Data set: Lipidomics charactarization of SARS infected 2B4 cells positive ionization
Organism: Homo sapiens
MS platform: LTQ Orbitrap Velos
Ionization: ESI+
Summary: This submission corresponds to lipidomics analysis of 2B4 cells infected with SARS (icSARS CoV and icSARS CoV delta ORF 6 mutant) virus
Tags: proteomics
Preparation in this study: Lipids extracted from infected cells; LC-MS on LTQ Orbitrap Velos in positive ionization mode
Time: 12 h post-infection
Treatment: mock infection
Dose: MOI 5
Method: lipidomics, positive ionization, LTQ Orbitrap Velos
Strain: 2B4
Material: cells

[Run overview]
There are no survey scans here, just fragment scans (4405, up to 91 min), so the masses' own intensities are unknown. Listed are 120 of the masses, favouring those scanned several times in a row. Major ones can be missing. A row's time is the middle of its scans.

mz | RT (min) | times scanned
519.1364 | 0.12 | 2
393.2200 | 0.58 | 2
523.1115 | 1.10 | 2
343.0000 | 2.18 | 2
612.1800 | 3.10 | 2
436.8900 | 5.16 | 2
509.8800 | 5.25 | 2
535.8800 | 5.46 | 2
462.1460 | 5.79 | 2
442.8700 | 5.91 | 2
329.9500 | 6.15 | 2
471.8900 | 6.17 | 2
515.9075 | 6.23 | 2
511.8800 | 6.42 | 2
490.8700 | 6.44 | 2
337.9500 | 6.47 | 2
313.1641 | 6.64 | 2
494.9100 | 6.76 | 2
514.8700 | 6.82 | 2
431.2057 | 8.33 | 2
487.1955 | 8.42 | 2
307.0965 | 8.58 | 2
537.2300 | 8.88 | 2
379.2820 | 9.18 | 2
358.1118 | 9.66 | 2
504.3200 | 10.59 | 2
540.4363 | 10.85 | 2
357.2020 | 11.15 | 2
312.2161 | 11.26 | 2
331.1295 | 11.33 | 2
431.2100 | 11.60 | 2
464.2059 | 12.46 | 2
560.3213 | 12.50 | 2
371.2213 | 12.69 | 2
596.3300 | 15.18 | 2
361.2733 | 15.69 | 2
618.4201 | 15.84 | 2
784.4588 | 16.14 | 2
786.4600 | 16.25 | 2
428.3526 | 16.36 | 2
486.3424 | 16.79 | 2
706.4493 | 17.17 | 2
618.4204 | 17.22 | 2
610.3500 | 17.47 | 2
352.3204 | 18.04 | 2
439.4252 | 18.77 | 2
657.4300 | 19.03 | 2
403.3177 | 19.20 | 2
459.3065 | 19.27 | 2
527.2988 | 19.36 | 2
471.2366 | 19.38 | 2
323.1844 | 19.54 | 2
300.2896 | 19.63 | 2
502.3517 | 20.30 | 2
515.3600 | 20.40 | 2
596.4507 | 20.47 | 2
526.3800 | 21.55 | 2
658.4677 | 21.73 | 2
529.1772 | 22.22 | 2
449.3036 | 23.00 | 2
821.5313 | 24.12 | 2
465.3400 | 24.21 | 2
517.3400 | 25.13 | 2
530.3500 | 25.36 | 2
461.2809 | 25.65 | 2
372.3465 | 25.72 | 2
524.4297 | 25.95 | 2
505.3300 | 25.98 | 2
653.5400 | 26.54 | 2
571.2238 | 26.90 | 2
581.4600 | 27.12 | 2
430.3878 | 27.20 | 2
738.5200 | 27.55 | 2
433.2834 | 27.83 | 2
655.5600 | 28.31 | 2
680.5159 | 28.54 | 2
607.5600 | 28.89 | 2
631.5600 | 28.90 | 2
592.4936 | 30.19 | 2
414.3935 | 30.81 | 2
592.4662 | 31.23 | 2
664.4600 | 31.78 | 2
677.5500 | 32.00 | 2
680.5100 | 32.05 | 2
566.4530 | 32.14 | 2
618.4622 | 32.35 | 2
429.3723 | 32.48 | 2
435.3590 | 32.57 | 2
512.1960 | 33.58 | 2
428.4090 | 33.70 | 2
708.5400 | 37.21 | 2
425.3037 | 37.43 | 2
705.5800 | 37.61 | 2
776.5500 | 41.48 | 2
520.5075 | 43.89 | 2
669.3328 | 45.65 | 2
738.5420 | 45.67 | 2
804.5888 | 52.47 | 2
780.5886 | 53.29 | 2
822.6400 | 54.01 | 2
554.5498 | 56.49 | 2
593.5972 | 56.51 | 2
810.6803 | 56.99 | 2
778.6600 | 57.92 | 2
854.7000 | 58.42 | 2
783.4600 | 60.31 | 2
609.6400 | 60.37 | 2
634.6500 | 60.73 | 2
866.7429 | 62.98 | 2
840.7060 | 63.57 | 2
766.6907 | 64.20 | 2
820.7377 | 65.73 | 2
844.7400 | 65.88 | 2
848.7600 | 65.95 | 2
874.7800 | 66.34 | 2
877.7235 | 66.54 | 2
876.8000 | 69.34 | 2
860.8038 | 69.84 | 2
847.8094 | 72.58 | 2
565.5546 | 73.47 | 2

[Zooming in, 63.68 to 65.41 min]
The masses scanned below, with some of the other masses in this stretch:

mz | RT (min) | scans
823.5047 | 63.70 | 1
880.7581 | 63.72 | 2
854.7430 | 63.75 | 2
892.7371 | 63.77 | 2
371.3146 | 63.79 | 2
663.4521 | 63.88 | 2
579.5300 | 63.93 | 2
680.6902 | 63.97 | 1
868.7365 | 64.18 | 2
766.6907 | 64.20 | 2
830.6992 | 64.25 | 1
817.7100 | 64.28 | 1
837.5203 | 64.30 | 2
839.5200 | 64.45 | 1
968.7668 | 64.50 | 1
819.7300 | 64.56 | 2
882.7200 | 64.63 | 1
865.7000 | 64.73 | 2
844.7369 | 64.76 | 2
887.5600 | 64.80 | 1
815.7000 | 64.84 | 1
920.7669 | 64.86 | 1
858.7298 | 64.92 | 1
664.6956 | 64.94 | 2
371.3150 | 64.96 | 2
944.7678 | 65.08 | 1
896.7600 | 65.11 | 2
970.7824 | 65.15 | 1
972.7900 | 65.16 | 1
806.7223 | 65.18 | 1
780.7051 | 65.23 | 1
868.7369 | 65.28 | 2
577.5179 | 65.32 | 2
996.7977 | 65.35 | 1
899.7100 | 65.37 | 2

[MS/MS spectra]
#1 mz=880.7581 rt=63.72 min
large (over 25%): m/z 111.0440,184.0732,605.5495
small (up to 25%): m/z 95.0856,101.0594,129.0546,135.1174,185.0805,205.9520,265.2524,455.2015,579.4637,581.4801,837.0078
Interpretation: Low-mass fragments fit 135.1174 C10H15+, 129.0546 C6H9O3+, 111.0440 C6H7O2+, 95.0856 C7H11+.

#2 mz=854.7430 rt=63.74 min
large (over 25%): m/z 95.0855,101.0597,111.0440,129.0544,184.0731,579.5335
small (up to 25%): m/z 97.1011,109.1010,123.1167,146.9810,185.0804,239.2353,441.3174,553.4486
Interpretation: Low-mass fragments fit 129.0544 C6H9O3+, 123.1167 C9H15+, 111.0440 C6H7O2+, 109.1010 C8H13+, 101.0597 C5H9O2+, 97.1011 C7H13+, 95.0855 C7H11+.

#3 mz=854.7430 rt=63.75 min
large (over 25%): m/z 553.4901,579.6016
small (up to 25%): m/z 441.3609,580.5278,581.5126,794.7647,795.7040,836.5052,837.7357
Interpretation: Composition C51H100NO8+; not identified further. This scan alone may not settle the call.

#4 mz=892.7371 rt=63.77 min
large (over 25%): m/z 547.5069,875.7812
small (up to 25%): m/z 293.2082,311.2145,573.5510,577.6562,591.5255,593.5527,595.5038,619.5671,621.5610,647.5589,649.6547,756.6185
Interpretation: Best ion formula, uncertain: C57H98NO6+.
Peaks: m/z 547.5069 C36H67O3+; m/z 619.5671 C40H75O4+; m/z 621.5610 C43H73O2+; m/z 647.5589 C41H75O5+

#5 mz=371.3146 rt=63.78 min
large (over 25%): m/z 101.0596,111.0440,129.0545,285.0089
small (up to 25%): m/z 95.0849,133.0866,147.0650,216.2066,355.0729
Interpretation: Likely Di(2-ethylhexyl) adipate, CCCCC(CC)COC(=O)CCCCC(=O)OCC(CC)CCCC (C22H42O4, [M+H]+). Class: Fatty Acyls.
Peaks: m/z 95.0849 C7H11+; m/z 101.0596 C5H9O2+; m/z 111.0440 C6H7O2+; m/z 129.0545 C6H9O3+; m/z 147.0650 C6H11O4+
Possible structures for C22H42O4 [M+H]+ (probability): Di(2-ethylhexyl) adipate, CCCCC(CC)COC(=O)CCCCC(=O)OCC(CC)CCCC: 0.76; Dioctyl adipate, CCCCCCCCOC(=O)CCCCC(=O)OCCCCCCCC: 0.07; none of these: 0.17

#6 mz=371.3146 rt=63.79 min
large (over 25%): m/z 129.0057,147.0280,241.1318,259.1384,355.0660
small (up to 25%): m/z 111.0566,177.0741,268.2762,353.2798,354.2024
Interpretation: Composition C22H43O4+; not identified further. This scan alone may not settle the call. Much of the strong signal is not assigned to this ion.

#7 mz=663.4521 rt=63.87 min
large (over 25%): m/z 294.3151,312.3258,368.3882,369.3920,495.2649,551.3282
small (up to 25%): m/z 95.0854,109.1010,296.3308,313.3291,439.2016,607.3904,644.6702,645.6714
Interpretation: Ion C42H64O4P+, likely [M+H]+ of C42H63O4P; structure open.

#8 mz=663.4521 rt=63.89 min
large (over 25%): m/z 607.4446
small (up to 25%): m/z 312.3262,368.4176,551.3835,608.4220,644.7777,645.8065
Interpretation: Best ion formula, uncertain: C42H64O4P+. This scan alone may not settle the call.

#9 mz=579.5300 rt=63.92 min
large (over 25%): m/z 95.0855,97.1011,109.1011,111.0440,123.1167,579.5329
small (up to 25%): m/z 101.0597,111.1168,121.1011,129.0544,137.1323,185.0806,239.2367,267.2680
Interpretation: Best ion formula, uncertain: C37H71O4+.
Peaks: m/z 95.0855 C7H11+; m/z 97.1011 C7H13+; m/z 101.0597 C5H9O2+; m/z 109.1011 C8H13+; m/z 111.0440 C6H7O2+; m/z 111.1168 C8H15+; m/z 121.1011 C9H13+; m/z 123.1167 C9H15+; m/z 129.0544 C6H9O3+; m/z 137.1323 C10H17+; m/z 185.0806 C9H13O4+; m/z 239.2367 C16H31O+; m/z 267.2680 C18H35O+; m/z 579.5329 C37H71O4+ (precursor)

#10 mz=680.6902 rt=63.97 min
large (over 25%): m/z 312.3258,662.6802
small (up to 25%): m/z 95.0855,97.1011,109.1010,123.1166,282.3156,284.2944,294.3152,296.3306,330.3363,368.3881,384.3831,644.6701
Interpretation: [M+H]+ of Cer 44:0;O2, C44H89NO3; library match, given at the level the spectrum supports. (ceramide).
Peaks: m/z 109.1010 C8H13+; m/z 123.1166 C9H15+; m/z 282.3156 C19H40N+; m/z 284.2944 C18H38NO+; m/z 294.3152 C20H40N+; m/z 312.3258 C20H42NO+; m/z 330.3363 C20H44NO2+; m/z 368.3881 C24H50NO+; m/z 644.6701 C44H86NO+ loss of 2 H2O; m/z 662.6802 C44H88NO2+ loss of H2O

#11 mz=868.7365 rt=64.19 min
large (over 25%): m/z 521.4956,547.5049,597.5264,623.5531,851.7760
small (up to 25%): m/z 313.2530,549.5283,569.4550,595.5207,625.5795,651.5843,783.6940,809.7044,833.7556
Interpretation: Best ion formula, uncertain: C55H98NO6+.

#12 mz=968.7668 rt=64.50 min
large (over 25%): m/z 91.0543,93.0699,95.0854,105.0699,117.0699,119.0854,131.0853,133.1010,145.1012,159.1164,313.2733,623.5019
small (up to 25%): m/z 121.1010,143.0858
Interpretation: triacylglycerol; TG 60:12; C63H98O6; [M+NH4]+.
Peaks: m/z 91.0543 C7H7+; m/z 93.0699 C7H9+; m/z 95.0854 C7H11+; m/z 105.0699 C8H9+; m/z 117.0699 C9H9+; m/z 119.0854 C9H11+; m/z 121.1010 C9H13+; m/z 131.0853 C10H11+; m/z 133.1010 C10H13+; m/z 143.0858 C11H11+; m/z 145.1012 C11H13+; m/z 159.1164 C12H15+; m/z 313.2733 C19H37O3+; m/z 623.5019 C41H67O4+

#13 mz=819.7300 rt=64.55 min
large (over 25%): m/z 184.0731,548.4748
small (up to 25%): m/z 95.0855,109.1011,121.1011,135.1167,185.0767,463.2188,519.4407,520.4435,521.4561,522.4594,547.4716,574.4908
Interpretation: Low-mass fragments fit 135.1167 C10H15+, 121.1011 C9H13+, 109.1011 C8H13+, 95.0855 C7H11+.

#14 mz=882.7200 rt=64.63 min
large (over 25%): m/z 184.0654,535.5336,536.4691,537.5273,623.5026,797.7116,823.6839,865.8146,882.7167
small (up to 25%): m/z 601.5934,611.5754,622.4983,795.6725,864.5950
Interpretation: Best ion formula, uncertain: C52H99NO7P+. The selected precursor is its M+2 isotope peak.

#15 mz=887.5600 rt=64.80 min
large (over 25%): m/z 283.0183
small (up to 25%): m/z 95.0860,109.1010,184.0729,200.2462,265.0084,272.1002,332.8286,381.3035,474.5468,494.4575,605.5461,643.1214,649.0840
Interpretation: Ion C45H85NaO13P+, likely [M+Na]+ of C45H85O13P; structure open. Class: Glycerophospholipids.
Peaks: m/z 283.0183 C6H13NaO9P+; m/z 605.5461 C37H74NaO4+

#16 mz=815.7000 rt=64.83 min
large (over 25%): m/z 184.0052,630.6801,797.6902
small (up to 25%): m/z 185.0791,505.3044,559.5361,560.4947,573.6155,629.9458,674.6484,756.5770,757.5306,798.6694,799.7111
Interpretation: Composition C47H96N2O6P+; not identified further. This scan alone may not settle the call. Much of the strong signal is not assigned to this ion.

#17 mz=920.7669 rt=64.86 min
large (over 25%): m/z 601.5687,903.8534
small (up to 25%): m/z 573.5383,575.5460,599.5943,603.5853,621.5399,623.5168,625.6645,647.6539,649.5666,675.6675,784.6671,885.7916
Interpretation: Best ion formula, uncertain: C59H102NO6+.

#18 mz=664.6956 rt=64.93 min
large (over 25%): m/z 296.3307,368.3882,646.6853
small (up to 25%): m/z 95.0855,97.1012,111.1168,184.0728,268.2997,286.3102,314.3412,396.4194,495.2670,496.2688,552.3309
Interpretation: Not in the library, but it fragments like Cer 44:0;O2 offset by -15.9949 = -O. Ion C44H90NO2+, neutral C44H89NO2. The formula is firmer than the structure.
Peaks: m/z 111.1168 C8H15+; m/z 268.2997 C18H38N+; m/z 296.3307 C20H42N+; m/z 314.3412 C20H44NO+; m/z 368.3882 C24H50NO+; m/z 646.6853 C44H88NO+ loss of H2O

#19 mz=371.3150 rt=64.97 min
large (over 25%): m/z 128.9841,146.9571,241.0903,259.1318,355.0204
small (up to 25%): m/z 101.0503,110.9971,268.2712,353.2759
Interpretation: Composition C22H43O4+; not identified further. This scan alone may not settle the call. Much of the strong signal is not assigned to this ion.

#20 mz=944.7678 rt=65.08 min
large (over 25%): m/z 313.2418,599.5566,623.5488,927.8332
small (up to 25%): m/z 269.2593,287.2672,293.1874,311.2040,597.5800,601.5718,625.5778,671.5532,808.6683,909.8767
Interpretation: Best ion formula, uncertain: C61H102NO6+.
Peaks: m/z 597.5800 C38H77O4+; m/z 599.5566 C44H71+; m/z 601.5718 C44H73+; m/z 625.5778 C39H77O5+

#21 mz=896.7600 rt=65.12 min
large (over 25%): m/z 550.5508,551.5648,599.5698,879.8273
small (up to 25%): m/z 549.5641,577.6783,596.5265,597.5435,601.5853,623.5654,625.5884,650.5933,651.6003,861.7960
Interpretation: Best ion formula, uncertain: C57H100NO6+. The selected precursor is its M+2 isotope peak.

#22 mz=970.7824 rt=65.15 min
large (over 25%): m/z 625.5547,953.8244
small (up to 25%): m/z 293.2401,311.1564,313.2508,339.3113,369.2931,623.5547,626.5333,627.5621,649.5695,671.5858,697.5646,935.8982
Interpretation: Best ion formula, uncertain: C63H104NO6+.
Peaks: m/z 623.5547 C46H71+; m/z 625.5547 C42H73O3+; m/z 649.5695 C48H73+; m/z 697.5646 C44H75NO5+•

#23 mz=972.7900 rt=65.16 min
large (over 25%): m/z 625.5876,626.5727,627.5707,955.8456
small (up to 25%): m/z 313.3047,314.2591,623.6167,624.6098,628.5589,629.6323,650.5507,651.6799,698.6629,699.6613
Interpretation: Composition C63H104NO6+; not identified further. Class: Glycerolipids. The selected precursor is its M+2 isotope peak.

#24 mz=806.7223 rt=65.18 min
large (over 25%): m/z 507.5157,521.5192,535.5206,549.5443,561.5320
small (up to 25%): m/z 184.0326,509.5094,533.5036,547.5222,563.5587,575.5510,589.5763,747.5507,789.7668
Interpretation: Composition C50H96NO6+; not identified further. This scan alone may not settle the call.

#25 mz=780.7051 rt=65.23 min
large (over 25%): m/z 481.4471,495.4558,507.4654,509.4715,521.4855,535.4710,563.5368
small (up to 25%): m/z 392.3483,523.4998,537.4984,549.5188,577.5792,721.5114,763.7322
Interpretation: Best ion formula, uncertain: C48H94NO6+.

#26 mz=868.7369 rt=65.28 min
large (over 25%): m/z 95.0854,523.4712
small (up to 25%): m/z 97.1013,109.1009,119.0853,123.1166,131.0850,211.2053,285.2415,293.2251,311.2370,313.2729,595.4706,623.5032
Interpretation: Lipid: TG 52:6 (C55H94O6, [M+NH4]+).
Peaks: m/z 95.0854 C7H11+; m/z 97.1013 C7H13+; m/z 109.1009 C8H13+; m/z 119.0853 C9H11+; m/z 123.1166 C9H15+; m/z 131.0850 C10H11+; m/z 211.2053 C14H27O+; m/z 285.2415 C17H33O3+; m/z 293.2251 C22H29+; m/z 311.2370 C22H31O+; m/z 313.2729 C19H37O3+; m/z 523.4712 C33H63O4+; m/z 595.4706 C39H63O4+; m/z 623.5032 C41H67O4+

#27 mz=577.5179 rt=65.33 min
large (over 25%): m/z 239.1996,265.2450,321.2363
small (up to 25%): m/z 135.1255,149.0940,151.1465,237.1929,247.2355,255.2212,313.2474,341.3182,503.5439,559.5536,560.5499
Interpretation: Best ion formula, uncertain: C37H69O4+. This scan alone may not settle the call. Much of the strong signal is not assigned to this ion.

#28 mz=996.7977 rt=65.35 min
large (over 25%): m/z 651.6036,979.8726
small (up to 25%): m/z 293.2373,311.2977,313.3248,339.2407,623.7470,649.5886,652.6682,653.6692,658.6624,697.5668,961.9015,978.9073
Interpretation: Best ion formula, uncertain: C65H106NO6+. This scan alone may not settle the call.

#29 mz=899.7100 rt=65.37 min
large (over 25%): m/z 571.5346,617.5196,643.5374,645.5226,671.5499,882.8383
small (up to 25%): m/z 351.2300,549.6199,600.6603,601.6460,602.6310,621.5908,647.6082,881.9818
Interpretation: Composition C57H96NaO6+; not identified further. This scan alone may not settle the call.

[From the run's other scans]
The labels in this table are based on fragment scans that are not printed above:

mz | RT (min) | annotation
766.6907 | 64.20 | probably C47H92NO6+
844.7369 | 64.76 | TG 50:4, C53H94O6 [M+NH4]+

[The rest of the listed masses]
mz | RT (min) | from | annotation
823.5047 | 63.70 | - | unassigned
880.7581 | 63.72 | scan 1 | unassigned
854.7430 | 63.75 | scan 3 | probably C51H100NO8+
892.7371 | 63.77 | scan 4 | tentatively C57H98NO6+
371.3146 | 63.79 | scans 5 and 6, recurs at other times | likely Di(2-ethylhexyl) adipate, C22H42O4 [M+H]+, usually a lab contaminant (perhaps background, or a peak's tail)
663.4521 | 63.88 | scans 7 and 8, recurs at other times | probably C42H63O4P [M+H]+ (perhaps background, or a peak's tail)
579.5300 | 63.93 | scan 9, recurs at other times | tentatively C37H71O4+ (perhaps background, or a peak's tail)
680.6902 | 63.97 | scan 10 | putatively Cer 44:0;O2, C44H89NO3 [M+H]+
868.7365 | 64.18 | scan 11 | tentatively C55H98NO6+
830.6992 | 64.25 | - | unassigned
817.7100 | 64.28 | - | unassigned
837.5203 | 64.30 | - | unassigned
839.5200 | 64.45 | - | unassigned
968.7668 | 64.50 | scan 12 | TG 60:12, C63H98O6 [M+NH4]+
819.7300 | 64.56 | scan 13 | unassigned
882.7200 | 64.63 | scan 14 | perhaps an isotope peak of C52H99NO7P+
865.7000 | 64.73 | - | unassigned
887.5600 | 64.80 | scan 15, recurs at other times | probably C45H85O13P [M+Na]+ (perhaps background, or a peak's tail)
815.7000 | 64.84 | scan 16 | probably C47H96N2O6P+ (the spectrum may be mixed)
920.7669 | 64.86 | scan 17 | tentatively C59H102NO6+
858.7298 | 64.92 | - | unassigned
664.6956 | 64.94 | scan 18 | C44H90NO2+
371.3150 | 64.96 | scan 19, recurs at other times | probably C22H43O4+ (the spectrum may be mixed) (perhaps background, or a peak's tail)
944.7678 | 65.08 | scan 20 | tentatively C61H102NO6+
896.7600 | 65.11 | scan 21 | perhaps an isotope peak of C57H100NO6+
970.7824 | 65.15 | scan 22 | tentatively C63H104NO6+
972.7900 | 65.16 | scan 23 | perhaps an isotope peak of C63H104NO6+
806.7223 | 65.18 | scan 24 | probably C50H96NO6+
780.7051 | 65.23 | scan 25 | tentatively C48H94NO6+
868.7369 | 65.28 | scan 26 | TG 52:6, C55H94O6 [M+NH4]+
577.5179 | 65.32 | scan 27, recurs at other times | tentatively C37H69O4+ (the spectrum may be mixed) (perhaps background, or a peak's tail)
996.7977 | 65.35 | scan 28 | tentatively C65H106NO6+
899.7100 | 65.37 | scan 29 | probably C57H96NaO6+